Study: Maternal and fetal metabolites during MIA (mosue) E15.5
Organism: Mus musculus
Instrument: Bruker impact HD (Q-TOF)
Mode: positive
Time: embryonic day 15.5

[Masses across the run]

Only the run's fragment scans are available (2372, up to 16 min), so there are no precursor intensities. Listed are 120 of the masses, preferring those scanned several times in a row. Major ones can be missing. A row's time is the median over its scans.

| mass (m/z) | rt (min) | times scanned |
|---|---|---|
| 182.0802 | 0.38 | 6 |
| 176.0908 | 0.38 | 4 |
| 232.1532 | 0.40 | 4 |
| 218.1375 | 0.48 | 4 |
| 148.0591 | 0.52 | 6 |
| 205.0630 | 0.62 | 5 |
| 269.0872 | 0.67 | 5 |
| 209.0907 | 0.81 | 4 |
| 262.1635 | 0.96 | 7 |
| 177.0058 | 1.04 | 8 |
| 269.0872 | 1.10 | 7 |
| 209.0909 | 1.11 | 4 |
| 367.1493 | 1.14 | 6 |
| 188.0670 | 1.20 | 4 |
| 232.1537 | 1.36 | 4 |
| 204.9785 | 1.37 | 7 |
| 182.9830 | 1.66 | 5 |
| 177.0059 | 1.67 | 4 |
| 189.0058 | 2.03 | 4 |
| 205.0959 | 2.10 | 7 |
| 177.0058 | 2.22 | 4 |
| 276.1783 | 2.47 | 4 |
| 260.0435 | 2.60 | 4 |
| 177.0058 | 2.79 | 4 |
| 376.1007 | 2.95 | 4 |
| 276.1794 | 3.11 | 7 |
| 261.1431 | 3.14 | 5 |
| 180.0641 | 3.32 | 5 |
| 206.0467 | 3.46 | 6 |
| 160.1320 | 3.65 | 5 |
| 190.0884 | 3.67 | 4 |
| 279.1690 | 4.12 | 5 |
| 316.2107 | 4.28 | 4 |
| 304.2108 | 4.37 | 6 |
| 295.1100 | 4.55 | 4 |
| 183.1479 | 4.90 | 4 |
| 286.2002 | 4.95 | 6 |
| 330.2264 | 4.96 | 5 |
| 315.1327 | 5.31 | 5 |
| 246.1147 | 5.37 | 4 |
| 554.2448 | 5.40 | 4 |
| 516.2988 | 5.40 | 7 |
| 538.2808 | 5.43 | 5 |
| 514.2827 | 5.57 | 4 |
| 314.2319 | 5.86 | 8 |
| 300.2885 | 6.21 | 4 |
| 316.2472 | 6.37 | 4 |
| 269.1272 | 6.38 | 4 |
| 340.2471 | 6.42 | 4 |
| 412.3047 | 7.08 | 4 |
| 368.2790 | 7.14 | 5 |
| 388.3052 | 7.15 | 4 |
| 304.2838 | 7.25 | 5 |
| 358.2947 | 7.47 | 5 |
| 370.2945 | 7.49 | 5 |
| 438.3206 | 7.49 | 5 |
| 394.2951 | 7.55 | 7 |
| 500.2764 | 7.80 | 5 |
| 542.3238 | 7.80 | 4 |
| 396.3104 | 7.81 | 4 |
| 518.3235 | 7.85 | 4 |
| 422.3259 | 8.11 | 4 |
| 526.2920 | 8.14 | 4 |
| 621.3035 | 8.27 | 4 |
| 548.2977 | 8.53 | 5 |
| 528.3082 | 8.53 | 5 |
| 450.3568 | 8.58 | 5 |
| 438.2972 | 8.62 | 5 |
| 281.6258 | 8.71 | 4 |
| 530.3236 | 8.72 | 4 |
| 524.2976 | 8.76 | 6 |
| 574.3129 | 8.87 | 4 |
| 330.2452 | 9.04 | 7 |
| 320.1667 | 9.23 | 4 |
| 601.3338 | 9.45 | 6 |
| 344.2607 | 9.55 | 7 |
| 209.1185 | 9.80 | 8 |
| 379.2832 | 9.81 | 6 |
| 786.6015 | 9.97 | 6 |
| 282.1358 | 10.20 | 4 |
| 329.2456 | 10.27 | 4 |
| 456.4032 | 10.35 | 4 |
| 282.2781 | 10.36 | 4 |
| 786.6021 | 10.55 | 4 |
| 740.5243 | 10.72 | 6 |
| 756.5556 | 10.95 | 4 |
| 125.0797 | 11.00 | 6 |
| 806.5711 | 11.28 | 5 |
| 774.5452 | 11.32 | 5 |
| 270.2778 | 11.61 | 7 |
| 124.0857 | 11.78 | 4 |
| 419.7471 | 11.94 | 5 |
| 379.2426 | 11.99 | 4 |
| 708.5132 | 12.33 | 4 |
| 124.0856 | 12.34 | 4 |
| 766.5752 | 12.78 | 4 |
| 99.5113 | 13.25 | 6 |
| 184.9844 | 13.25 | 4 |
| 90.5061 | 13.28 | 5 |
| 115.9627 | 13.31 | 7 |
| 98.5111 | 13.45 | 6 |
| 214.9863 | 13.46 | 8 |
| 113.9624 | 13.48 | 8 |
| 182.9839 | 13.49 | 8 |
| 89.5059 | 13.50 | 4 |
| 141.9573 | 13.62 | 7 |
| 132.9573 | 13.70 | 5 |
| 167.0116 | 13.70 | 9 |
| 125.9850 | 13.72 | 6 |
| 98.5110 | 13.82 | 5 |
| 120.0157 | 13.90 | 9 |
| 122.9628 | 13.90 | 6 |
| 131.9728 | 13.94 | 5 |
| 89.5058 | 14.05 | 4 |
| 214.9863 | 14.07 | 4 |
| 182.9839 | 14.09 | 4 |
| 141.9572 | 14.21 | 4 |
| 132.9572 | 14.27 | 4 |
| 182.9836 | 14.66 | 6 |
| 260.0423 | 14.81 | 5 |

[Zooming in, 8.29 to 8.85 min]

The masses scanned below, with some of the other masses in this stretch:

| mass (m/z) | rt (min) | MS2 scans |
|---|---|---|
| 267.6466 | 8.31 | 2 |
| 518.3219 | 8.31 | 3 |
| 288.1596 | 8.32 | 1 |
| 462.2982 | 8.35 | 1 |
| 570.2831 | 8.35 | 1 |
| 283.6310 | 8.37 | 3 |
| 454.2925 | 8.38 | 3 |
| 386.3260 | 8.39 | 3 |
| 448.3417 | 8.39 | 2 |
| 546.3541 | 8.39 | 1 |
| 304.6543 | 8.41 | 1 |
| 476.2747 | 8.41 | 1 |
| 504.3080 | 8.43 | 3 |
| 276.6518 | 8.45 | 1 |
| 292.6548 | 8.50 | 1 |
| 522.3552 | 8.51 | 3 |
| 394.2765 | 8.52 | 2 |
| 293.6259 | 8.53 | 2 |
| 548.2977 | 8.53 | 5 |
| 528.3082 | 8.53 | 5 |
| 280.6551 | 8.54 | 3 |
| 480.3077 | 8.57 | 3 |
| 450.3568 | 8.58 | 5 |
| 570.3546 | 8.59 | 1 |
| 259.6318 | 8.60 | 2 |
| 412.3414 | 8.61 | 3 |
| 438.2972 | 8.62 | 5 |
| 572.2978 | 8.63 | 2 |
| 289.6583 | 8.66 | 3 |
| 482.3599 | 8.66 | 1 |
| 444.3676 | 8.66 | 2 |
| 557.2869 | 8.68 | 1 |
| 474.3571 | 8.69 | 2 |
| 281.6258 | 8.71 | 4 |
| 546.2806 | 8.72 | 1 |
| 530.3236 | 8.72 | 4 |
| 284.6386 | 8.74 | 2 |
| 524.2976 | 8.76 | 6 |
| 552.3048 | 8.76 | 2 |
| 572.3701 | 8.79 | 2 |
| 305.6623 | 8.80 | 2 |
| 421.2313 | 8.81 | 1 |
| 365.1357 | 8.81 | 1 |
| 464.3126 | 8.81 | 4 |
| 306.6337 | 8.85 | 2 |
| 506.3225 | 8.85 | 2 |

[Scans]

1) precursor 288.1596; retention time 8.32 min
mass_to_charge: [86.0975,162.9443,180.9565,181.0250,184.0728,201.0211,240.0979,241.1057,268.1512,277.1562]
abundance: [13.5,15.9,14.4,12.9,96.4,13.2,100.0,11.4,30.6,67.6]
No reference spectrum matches. Formula: undetermined. Neutral losses: HF to 268.1512.

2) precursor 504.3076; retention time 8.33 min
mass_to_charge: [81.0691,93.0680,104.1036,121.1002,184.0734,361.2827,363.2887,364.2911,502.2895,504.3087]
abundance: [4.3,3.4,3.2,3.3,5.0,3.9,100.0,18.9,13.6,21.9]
Assigned product ions: 363.2887 C23H39O3+, 81.0691 C6H9+. The ion is C25H47NO7P+. Confidence 1.00. Class: Glycerophospholipids.

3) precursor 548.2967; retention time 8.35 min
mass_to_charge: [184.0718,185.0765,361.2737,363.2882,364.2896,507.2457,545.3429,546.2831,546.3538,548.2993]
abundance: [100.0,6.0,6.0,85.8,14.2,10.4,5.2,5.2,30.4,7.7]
Fragments: 363.2882 C23H39O3+, 184.0718 C5H15NO4P+. Lipid LPS 20:3 (C26H46NO9P, [M+H]+); chains and positions are not fixed. Confidence 0.90.

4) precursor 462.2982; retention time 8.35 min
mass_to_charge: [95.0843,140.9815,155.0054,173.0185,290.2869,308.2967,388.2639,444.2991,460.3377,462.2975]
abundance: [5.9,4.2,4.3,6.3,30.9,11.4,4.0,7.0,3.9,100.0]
Fragment formulas: 173.0185 C3H10O6P+, 95.0843 C7H11+. Best ion formula, uncertain: C23H45NO6P+.

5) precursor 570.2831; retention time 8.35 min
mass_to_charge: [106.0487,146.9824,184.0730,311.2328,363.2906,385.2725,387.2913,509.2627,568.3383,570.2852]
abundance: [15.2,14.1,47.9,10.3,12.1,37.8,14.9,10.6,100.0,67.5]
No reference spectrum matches. Formula: undetermined. Small ions: 106.0487 C3H8NO3+.

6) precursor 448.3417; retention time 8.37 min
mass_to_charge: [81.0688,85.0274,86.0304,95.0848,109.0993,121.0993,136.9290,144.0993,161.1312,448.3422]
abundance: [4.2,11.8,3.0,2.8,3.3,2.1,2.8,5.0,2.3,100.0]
The ion is C27H46NO4+. Confidence 0.97.

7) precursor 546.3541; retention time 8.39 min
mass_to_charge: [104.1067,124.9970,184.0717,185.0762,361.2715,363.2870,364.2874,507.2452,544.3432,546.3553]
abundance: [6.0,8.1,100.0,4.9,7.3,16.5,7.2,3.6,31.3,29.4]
Assigned product ions: 363.2870 C23H39O3+, 184.0717 C5H15NO4P+. Lipid: LPC 20:3 (C28H52NO7P, [M+H]+). The chain is known only by its carbons and double bonds.

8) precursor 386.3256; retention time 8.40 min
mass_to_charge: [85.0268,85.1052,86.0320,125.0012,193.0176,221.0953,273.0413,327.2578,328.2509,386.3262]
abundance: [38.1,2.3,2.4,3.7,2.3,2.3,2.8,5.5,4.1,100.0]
Best ion formula, uncertain: C22H44NO4+. Confidence 0.59. Class: Fatty Acyls.

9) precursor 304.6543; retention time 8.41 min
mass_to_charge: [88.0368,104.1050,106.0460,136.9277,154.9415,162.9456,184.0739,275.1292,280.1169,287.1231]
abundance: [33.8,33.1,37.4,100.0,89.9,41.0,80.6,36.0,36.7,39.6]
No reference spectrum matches. Formula: undetermined. Small ions: 104.1050 C5H14NO+. Commonly read as 104.1050 (choline), though other structures fit.

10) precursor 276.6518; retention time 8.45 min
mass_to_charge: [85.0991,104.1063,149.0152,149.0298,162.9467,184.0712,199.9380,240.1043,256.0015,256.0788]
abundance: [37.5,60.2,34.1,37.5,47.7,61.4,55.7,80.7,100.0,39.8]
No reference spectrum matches. Formula: undetermined.

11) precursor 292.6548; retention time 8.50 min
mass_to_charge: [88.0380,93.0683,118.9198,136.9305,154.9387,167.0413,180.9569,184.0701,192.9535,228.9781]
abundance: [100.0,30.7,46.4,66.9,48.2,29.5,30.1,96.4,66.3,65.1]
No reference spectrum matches. Formula: undetermined. Small ions: 88.0380 C3H6NO2+.

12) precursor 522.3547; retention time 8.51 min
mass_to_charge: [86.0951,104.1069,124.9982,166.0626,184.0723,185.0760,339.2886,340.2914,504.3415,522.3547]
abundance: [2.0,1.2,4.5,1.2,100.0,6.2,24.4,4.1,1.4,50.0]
Fragments: 339.2886 C21H39O3+, 184.0723 C5H15NO4P+, 124.9982 C2H6O4P+. The ion is C26H53NO7P+. Confidence 1.00. Class: Glycerophospholipids.

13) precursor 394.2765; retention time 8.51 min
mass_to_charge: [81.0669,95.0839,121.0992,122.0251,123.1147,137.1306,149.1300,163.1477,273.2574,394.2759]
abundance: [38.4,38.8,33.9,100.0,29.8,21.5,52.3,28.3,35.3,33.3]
Assigned product ions: 122.0251 C3H8NO2S+, 121.0992 C9H13+, 95.0839 C7H11+. [M+H]+ of C23H39NO2S; a weak lead is S-geranylgeranyl-cysteine, CC(C)=CCCC(C)=CCCC(C)=CCCC(C)=CCSCC(N)C(=O)O or something close to it. Confidence 0.51. Class: Prenol lipids.
Chance of each structure for C23H39NO2S [M+H]+:
- 0.34 S-geranylgeranyl-cysteine, CC(C)=CCCC(C)=CCCC(C)=CCCC(C)=CCSCC(N)C(=O)O
- 0.06 CC(C)=CCCC(C)=CCC(C=C(C)CCC=C(C)C)SCC(N)C(=O)O
- 0.05 CC(C)=CCCC(C)=CCCC(C)=CCCC(C)=CCNC(CS)C(=O)O
- 0.03 CC(C)=CCCC(C)=CCCC(C)=CCCC(C)=CCOC(=O)C(N)CS
- 0.52 something else

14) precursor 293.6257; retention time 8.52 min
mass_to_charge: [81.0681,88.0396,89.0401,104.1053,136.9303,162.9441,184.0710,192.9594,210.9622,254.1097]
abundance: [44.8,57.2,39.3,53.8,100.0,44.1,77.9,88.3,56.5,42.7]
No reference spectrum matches. Formula: undetermined. Small ions: 88.0396 C3H6NO2+.

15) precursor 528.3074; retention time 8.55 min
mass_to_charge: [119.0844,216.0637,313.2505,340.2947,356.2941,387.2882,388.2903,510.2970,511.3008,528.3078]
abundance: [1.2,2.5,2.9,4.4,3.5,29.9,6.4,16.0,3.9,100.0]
Fragment formulas: 510.2970 C27H45NO6P+, 387.2882 C25H39O3+, 356.2941 C24H38NO+. lysophosphatidylethanolamine; LPE 22:5; C27H46NO7P; [M+H]+.

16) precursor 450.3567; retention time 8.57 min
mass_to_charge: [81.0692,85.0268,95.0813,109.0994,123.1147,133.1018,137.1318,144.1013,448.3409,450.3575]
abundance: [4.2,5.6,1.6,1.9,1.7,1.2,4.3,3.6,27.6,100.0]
Assigned product ions: 137.1318 C10H17+, 85.0268 C4H5O2+, 81.0692 C6H9+. Best ion formula, uncertain: C27H48NO4+.

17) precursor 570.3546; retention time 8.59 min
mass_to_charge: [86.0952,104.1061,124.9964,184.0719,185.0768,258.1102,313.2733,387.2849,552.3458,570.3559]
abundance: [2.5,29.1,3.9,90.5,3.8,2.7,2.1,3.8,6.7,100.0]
Assigned ions: 184.0719 C5H15NO4P+, 104.1061 C5H14NO+. [M+H]+ of LPC 22:5, C30H52NO7P (rule-based lipid annotation). Double-bond position and branching are not determined.

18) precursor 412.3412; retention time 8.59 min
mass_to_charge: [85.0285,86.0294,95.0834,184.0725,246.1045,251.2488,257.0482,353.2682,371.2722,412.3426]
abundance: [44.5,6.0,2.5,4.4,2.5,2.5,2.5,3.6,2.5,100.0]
Fragment formulas: 353.2682 C21H37O4+, 85.0285 C4H5O2+. Best ion formula, uncertain: C24H46NO4+. Confidence 0.82. Class: Fatty Acyls.

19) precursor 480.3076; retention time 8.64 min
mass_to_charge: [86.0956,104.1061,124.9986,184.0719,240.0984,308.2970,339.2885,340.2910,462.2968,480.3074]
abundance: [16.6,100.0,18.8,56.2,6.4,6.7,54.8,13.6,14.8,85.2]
Assigned product ions: 339.2885 C21H39O3+, 184.0719 C5H15NO4P+, 104.1061 C5H14NO+. The ion is C23H47NO7P+. Confidence 1.00.

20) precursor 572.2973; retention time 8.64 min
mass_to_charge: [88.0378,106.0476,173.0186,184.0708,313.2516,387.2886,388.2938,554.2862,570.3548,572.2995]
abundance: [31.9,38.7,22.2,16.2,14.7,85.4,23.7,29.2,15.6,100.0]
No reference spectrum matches. Formula: undetermined. Neutral losses: H2O to 554.2862. Small ions: 88.0378 C3H6NO2+.

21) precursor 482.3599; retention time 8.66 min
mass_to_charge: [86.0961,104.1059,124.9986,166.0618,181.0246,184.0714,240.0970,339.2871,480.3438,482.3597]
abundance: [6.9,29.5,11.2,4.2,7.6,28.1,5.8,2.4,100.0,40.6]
Assigned product ions: 240.0970 C8H19NO5P+, 184.0714 C5H15NO4P+, 181.0246 C5H10O5P+, 124.9986 C2H6O4P+, 104.1059 C5H14NO+, 86.0961 C5H12N+. Likely the lipid LPC O-16:0 (C24H52NO6P, [M+H]+).

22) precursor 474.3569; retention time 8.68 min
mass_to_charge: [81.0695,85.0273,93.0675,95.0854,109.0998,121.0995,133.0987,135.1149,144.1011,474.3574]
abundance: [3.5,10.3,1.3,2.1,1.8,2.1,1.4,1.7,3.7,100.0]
CAR 22:5, C29H47NO4, [M+H]+; acylcarnitine by its class-specific fragments.

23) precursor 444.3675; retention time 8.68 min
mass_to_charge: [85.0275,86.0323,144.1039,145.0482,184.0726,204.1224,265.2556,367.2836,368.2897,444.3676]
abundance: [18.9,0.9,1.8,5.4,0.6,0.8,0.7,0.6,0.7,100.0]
The ion is C25H50NO5+. Confidence 0.99. Class: Fatty Acyls.

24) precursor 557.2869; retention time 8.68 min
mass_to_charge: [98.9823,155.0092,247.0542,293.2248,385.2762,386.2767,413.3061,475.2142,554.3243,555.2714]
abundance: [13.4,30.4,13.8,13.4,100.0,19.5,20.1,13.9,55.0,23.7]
Fragments: 155.0092 C3H8O5P+, 98.9823 H4O4P+. Best ion formula, uncertain: C28H46O9P+.

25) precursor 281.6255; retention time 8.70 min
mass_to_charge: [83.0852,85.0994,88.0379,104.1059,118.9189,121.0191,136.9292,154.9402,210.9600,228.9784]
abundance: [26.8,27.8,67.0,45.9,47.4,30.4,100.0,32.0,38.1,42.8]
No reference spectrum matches. Formula: undetermined.

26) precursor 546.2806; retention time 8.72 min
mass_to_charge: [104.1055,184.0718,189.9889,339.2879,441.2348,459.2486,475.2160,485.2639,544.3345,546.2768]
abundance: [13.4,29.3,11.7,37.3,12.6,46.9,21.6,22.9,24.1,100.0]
Likely the lipid LPS 18:1 (C24H46NO9P, [M+Na]+). This ion alone may not settle the call. Confidence 0.87.

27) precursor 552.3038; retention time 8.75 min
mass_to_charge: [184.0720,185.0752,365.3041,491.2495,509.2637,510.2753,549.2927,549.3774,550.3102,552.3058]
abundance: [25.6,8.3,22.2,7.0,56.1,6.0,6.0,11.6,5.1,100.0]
Assigned product ions: 509.2637 C25H43NaO7P+, 491.2495 C25H41NaO6P+, 365.3041 C23H41O3+. Likely the lipid LPE 22:4 (C27H48NO7P, [M+Na]+). Confidence 0.81.

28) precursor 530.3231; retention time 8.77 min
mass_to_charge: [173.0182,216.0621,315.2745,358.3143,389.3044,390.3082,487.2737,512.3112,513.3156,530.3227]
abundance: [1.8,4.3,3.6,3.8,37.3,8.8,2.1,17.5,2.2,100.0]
Elutes with scan 27, and the two masses fit one molecule, C27H48NO7P, as [M+Na]+ there and [M+H]+ here. Assigned product ions: 512.3112 C27H47NO6P+, 389.3044 C25H41O3+, 173.0182 C3H10O6P+. Lipid LPE 22:4 (C27H48NO7P, [M+H]+); chains and positions are not fixed. Confidence 0.93.

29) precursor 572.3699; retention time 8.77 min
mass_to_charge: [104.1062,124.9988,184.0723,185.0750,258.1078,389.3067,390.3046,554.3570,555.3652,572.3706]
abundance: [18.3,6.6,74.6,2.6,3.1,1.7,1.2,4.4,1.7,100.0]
Assigned ions: 184.0723 C5H15NO4P+, 124.9988 C2H6O4P+, 104.1062 C5H14NO+. lysophosphatidylcholine; LPC 22:4; C30H54NO7P; [M+H]+. The chain is known only by its carbons and double bonds.

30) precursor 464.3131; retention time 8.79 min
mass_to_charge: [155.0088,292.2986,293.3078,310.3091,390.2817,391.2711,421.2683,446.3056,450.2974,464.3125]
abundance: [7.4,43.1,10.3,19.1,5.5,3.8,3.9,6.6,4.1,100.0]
Fragment formulas: 310.3091 C20H40NO+, 292.2986 C20H38N+. Likely the lipid LPE O-18:2 (C23H46NO6P, [M+H]+). Confidence 0.82.

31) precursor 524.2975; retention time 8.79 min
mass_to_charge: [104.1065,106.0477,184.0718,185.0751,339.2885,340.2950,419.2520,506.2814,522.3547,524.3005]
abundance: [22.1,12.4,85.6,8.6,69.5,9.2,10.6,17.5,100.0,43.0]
Appears at about the same time as scan 26, and the two masses fit one molecule, C24H46NO9P, as [M+Na]+ there and [M+H]+ here. That would make the ion C24H47NO9P+.

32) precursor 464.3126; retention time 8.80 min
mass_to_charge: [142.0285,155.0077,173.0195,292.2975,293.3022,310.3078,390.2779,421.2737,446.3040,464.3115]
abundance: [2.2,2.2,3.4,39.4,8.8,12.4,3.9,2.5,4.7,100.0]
Assigned ions: 310.3078 C20H40NO+, 292.2975 C20H38N+. C23H47NO6P+; most likely C23H46NO6P as [M+H]+. No structure assigned. Confidence 0.95. Class: Glycerophospholipids.
Chance of each structure for C23H46NO6P [M+H]+:
- 0.14 CCCCCC=CCC=CCCCCCCCCNCCOP(=O)(O)OCC(O)CO (in silico)
- 0.86 something else

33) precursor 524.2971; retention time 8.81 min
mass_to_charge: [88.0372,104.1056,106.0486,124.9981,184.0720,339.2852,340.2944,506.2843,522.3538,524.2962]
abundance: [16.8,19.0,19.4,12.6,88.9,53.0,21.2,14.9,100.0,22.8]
Comes out with scan 26, and the two masses fit one molecule, C24H46NO9P, as [M+Na]+ there and [M+H]+ here. So this ion is probably C24H47NO9P+.

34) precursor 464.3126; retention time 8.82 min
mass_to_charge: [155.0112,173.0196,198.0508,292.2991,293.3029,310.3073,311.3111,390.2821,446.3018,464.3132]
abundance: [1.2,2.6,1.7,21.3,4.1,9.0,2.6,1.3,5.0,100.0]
C23H46NO6P, [M+H]+: LPE O-18:2 or an isomer (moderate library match).

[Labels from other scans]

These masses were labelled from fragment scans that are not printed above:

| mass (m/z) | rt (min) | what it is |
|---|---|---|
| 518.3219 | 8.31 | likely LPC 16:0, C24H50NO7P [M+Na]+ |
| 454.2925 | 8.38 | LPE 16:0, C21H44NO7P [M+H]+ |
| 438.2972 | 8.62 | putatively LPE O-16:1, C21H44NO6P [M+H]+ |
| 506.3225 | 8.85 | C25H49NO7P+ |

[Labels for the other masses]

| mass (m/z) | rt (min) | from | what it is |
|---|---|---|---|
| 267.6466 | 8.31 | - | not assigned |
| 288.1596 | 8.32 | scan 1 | not assigned |
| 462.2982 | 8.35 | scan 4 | tentatively C23H45NO6P+ |
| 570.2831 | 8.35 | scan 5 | not assigned |
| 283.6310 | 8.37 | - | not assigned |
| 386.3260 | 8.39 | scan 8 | tentatively C22H44NO4+ |
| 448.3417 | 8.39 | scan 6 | C27H46NO4+ |
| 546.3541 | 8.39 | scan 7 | LPC 20:3, C28H52NO7P [M+H]+ |
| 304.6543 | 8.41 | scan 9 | not assigned |
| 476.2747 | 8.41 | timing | probably [M+Na]+ of the molecule that gives 454.2925 (LPE 16:0) |
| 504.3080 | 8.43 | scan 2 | C25H47NO7P+ |
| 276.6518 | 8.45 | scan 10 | not assigned |
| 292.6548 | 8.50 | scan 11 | not assigned |
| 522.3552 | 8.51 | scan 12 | C26H53NO7P+ |
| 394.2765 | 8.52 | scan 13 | tentatively S-geranylgeranyl-cysteine or an isomer, C23H39NO2S [M+H]+ |
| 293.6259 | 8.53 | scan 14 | not assigned |
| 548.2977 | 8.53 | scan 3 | LPS 20:3, C26H46NO9P [M+H]+ |
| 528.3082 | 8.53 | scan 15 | LPE 22:5, C27H46NO7P [M+H]+ |
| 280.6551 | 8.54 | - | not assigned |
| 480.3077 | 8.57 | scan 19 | C23H47NO7P+ |
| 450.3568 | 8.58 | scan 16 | tentatively C27H48NO4+ |
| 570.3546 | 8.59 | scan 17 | LPC 22:5, C30H52NO7P [M+H]+ |
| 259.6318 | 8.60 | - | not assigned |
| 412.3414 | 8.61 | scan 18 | tentatively C24H46NO4+ |
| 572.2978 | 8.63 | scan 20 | not assigned |
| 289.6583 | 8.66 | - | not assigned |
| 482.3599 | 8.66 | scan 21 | likely LPC O-16:0, C24H52NO6P [M+H]+ |
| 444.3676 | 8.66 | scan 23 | C25H50NO5+ |
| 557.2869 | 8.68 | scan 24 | tentatively C28H46O9P+ |
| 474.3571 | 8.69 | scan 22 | CAR 22:5, C29H47NO4 [M+H]+ |
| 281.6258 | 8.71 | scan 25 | not assigned |
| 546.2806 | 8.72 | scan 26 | likely LPS 18:1, C24H46NO9P [M+Na]+ |
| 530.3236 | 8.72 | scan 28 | LPE 22:4, C27H48NO7P [M+H]+ |
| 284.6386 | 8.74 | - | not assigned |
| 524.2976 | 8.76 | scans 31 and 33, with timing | probably [M+H]+ of the molecule that gives 546.2806 (likely LPS 18:1) |
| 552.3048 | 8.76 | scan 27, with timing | probably [M+Na]+ of the molecule that gives 530.3236 (LPE 22:4) |
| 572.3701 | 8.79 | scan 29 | LPC 22:4, C30H54NO7P [M+H]+ |
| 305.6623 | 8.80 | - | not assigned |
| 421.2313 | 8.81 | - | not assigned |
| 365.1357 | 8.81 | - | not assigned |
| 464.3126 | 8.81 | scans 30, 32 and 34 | likely LPE O-18:2, C23H46NO6P [M+H]+ |
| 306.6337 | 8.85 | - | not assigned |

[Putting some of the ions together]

- At 8.38 min, 2 masses probably come from one molecule, LPE 16:0 (C21H44NO7P): 454.2925 [M+H]+ and 476.2747 [M+Na]+.
- At 8.72 min, 2 masses probably come from one molecule, likely LPS 18:1 (C24H46NO9P): 546.2806 [M+Na]+ and 524.2976 [M+H]+.
- At 8.72 min, 2 masses probably come from one molecule, LPE 22:4 (C27H48NO7P): 530.3236 [M+H]+ and 552.3048 [M+Na]+.